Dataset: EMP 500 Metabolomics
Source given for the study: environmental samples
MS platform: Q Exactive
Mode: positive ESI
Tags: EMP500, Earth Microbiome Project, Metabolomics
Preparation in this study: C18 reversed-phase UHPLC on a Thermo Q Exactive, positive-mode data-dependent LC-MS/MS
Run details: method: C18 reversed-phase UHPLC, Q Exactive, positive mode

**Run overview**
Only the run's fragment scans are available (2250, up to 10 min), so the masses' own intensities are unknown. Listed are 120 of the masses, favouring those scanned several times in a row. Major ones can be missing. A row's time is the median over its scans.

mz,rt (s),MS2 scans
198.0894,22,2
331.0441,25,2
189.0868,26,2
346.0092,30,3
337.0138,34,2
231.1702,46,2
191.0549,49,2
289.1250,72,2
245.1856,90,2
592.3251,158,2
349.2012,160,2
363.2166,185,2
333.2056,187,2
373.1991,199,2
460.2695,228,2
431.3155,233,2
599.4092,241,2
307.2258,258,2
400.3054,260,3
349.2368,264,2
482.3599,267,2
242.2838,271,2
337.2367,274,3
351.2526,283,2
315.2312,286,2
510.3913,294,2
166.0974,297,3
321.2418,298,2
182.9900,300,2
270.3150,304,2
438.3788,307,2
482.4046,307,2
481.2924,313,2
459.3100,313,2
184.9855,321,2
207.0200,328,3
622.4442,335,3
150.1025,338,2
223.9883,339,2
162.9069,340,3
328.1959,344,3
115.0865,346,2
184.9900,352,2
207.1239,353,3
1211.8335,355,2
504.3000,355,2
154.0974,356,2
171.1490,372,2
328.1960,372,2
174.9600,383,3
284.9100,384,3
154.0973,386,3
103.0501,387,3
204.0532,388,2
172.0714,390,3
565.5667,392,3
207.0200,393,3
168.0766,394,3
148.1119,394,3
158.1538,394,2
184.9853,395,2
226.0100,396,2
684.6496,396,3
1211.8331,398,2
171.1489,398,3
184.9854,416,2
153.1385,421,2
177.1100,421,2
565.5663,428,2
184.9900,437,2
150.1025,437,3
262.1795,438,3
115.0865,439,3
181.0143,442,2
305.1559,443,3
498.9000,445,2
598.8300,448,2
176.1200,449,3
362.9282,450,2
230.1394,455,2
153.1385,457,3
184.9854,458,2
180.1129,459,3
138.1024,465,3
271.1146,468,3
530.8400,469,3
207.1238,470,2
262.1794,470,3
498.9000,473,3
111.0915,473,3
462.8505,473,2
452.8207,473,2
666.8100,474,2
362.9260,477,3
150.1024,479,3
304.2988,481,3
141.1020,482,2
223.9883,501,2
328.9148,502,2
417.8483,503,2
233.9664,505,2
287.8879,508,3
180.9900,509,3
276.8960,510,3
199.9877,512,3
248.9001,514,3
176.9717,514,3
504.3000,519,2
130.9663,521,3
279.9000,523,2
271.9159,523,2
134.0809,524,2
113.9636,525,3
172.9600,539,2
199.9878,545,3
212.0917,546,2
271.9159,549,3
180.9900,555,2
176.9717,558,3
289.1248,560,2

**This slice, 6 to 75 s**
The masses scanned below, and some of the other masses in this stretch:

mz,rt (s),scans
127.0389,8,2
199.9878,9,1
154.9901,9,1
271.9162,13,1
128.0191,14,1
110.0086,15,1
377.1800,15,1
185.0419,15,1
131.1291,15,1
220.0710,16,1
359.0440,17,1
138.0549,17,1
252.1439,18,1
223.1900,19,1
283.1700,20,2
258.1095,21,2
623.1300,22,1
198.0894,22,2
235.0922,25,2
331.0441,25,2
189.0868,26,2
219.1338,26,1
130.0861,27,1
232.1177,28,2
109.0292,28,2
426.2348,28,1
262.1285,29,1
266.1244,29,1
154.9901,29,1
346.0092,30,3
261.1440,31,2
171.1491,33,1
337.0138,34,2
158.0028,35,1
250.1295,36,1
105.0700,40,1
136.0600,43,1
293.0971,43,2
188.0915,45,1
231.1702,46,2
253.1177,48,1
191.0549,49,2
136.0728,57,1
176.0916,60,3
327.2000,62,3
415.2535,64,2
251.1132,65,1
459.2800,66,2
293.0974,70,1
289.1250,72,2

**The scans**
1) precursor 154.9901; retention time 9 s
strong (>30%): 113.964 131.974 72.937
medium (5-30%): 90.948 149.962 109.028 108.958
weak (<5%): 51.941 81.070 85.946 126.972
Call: Reads as inorganic or metal-containing ion. Estimated probability 0.80.

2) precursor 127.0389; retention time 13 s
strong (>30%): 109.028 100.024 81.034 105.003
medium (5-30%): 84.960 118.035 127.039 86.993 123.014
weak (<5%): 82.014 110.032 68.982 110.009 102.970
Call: Ion formula probably C6H7O3+. Estimated probability 0.86.
Annotated peaks:
  81.034 C5H5O+ loss of CH2O2
  109.028 C6H5O2+ loss of H2O
  127.039 C6H7O3+ (precursor)

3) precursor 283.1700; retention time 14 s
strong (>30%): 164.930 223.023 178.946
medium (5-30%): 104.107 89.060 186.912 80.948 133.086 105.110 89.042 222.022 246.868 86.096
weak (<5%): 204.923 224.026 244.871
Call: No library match. Formula: undetermined. By mass alone: 104.107 C5H14NO+, 89.060 C4H9O2+, 86.096 C5H12N+. Commonly read as 104.107 (choline), 89.060 (polyethylene glycol unit), though other structures fit.

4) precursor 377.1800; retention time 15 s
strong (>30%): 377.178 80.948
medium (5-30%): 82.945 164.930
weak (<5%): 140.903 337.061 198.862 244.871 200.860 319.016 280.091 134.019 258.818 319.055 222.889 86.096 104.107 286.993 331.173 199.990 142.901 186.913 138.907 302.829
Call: Ion formula probably C15H30NaO9+. This ion alone may not settle the call.

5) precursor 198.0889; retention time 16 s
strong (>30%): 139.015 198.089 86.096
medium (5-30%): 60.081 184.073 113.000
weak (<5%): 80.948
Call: Composition C6H17NO4P+; not identified further. Estimated probability 1.00.
Annotated peaks:
  60.081 C3H10N+
  86.096 C5H12N+
  113.000 CH6O4P+ loss of C5H11N
  139.015 C3H8O4P+ loss of C3H9N
  184.073 C5H15NO4P+ loss of CH2
  198.089 C6H17NO4P+ (precursor)

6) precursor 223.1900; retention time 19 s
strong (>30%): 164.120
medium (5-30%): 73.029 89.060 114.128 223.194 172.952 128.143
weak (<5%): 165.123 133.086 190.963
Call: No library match. Formula: undetermined. By mass alone: 128.143 C8H18N+, 114.128 C7H16N+.

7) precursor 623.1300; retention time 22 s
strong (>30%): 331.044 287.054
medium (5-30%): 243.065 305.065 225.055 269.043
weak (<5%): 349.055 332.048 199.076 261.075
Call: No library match. Ranked ion formulas (unconfirmed): C31H28O12P+ 0.12.

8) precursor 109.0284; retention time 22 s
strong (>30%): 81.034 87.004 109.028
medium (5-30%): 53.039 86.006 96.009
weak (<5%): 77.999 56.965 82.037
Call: Composition C6H5O2+; not identified further. Estimated probability 0.96.
Annotated peaks:
  53.039 C4H5+ loss of C2O2
  81.034 C5H5O+ loss of CO
  109.028 C6H5O2+ (precursor)

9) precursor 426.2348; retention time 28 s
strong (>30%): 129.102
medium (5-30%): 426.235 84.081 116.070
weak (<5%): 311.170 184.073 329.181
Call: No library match. Formula: undetermined. By mass alone: 116.070 C5H10NO2+, 84.081 C5H10N+. Commonly read as 84.081 (lysine or pipecolate immonium), though other structures fit.

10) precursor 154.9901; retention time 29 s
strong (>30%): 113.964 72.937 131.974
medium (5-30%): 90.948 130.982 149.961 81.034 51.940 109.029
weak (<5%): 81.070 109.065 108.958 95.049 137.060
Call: Reads as inorganic or metal-containing ion. Estimated probability 0.80.

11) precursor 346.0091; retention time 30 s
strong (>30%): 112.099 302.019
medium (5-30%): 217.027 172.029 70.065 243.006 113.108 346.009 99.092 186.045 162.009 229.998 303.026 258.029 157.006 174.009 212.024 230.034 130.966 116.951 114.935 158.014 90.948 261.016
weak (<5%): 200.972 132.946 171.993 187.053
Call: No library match. Formula: undetermined. Mass differences fit CO2 to 302.019. By mass alone: 113.108 C6H13N2+, 99.092 C5H11N2+, 70.065 C4H8N+. Commonly read as 70.065 (proline immonium), though other structures fit.

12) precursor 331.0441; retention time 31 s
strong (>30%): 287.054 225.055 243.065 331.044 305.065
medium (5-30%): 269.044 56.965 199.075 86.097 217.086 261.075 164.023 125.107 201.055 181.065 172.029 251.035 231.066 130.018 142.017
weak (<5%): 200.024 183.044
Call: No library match. Formula: undetermined. Mass differences fit CO2 to 287.054. By mass alone: 125.107 C7H13N2+, 86.097 C5H12N+. Commonly read as 86.097 (leucine or isoleucine immonium), though other structures fit.

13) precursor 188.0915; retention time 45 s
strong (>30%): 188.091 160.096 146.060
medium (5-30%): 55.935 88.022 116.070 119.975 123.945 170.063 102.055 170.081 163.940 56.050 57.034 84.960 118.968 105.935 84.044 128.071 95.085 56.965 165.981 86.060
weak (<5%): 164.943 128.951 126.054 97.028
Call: Likely formula C8H13NO4 ([M+H]+, ion C8H14NO4+).

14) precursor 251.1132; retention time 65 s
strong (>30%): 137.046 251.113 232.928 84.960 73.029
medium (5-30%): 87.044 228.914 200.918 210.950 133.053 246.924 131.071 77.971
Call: Likely formula C11H14N4O3 ([M+H]+, ion C11H15N4O3+). This scan alone may not settle the call. Estimated probability 0.85.
Annotated peaks:
  73.029 C3H5O2+
  87.044 C4H7O2+
  131.071 C6H11O3+
  137.046 C5H5N4O+
  251.113 C11H15N4O3+ (precursor)
Structure candidates for C11H14N4O3 [M+H]+, most likely first:
  O=C(O)CCCCCn1cnc2c(=O)[nH]cnc21 (in silico), p=0.15
  Aristeromycin M, CC1CC(n2cnc3c(=O)[nH]cnc32)C(O)C1O, p=0.05
  not listed, p=0.80

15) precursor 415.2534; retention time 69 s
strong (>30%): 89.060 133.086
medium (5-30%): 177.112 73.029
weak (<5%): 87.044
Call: Tentatively Nonaethylene glycol, OCCOCCOCCOCCOCCOCCOCCOCCOCCO (C18H38O10, [M+H]+). Estimated probability 0.65. Likely class: Organooxygen compounds.
Annotated peaks:
  73.029 C3H5O2+
  89.060 C4H9O2+
  133.086 C6H13O3+
  177.112 C8H17O4+
Structure candidates for C18H38O10 [M+H]+, most likely first:
  Nonaethylene glycol, OCCOCCOCCOCCOCCOCCOCCOCCOCCO, p=0.65
  not listed, p=0.35

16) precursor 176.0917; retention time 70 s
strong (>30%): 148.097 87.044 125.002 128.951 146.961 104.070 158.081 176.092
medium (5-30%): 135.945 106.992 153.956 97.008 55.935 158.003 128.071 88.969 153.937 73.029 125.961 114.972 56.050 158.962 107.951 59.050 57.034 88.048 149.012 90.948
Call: Ion formula probably C7H14NO4+. Some main peaks are unassigned, so the spectrum may be mixed.

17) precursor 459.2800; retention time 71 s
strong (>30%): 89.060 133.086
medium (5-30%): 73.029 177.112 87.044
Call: Tentatively decaethylene glycol, OCCOCCOCCOCCOCCOCCOCCOCCOCCOCCO (C20H42O11, [M+H]+). Estimated probability 0.66. Likely class: Organooxygen compounds.
Annotated peaks:
  73.029 C3H5O2+
  87.044 C4H7O2+
  89.060 C4H9O2+
  133.086 C6H13O3+
  177.112 C8H17O4+
Structure candidates for C20H42O11 [M+H]+, most likely first:
  decaethylene glycol, OCCOCCOCCOCCOCCOCCOCCOCCOCCOCCO, p=0.66
  not listed, p=0.34

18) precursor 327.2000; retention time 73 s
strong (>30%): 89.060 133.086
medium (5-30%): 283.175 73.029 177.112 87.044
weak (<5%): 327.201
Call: [M+H]+ of C14H30O8, probably heptaethylene glycol, OCCOCCOCCOCCOCCOCCOCCO. Estimated probability 0.74. Likely class: Organooxygen compounds.
Annotated peaks:
  73.029 C3H5O2+
  87.044 C4H7O2+
  89.060 C4H9O2+ (*CCOCCO)
  133.086 C6H13O3+ (*CCOCCOCCO)
  177.112 C8H17O4+ (*CCOCCOCCOCCO)
  283.175 C12H27O7+ loss of C2H4O
  327.201 C14H31O8+ (precursor)
Structure candidates for C14H30O8 [M+H]+, most likely first:
  heptaethylene glycol, OCCOCCOCCOCCOCCOCCOCCO, p=0.74
  not listed, p=0.26

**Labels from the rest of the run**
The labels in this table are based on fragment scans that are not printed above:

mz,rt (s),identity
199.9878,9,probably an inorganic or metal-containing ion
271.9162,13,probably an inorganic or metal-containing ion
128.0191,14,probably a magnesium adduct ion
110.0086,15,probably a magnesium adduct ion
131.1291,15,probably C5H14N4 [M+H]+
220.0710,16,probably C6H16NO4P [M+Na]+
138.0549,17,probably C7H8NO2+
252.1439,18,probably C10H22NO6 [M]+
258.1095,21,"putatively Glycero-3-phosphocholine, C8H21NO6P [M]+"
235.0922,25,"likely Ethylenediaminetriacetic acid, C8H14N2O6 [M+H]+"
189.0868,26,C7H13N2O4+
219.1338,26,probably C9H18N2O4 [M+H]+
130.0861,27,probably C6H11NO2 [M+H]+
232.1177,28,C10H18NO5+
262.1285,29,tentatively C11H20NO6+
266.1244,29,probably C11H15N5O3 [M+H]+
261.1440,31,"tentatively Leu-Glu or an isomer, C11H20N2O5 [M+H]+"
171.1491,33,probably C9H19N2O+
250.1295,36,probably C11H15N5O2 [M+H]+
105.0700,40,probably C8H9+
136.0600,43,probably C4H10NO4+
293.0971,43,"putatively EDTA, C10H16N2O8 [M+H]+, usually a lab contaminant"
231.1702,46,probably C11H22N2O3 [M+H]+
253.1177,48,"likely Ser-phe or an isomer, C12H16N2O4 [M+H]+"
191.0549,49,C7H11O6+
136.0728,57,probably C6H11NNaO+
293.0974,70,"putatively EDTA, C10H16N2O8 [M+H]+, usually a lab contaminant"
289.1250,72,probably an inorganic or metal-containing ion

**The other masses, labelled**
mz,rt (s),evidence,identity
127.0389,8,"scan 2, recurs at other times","tentatively C6H7O3+ (perhaps background, or a peak's tail)"
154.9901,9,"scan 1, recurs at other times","probably an inorganic or metal-containing ion (perhaps background, or a peak's tail)"
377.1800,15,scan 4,tentatively C15H30NaO9+
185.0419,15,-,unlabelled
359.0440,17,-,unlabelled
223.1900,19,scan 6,unlabelled
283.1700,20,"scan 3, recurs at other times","unlabelled (perhaps background, or a peak's tail)"
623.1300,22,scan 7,unlabelled
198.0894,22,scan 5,C6H17NO4P+
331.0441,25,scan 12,unlabelled
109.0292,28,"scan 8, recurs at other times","C6H5O2+ (perhaps background, or a peak's tail)"
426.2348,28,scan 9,unlabelled
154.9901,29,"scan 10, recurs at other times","probably an inorganic or metal-containing ion (perhaps background, or a peak's tail)"
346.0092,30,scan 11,unlabelled
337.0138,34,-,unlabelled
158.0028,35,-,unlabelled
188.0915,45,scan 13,probably C8H13NO4 [M+H]+
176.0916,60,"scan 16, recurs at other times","tentatively C7H14NO4+ (the spectrum may be mixed) (perhaps background, or a peak's tail)"
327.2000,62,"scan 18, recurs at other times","likely heptaethylene glycol, C14H30O8 [M+H]+, usually a lab contaminant (perhaps background, or a peak's tail)"
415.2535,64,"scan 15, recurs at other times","tentatively Nonaethylene glycol, C18H38O10 [M+H]+, usually a lab contaminant (perhaps background, or a peak's tail)"
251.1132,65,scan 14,probably C11H14N4O3 [M+H]+
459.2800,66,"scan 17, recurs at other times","tentatively decaethylene glycol, C20H42O11 [M+H]+, usually a lab contaminant (perhaps background, or a peak's tail)"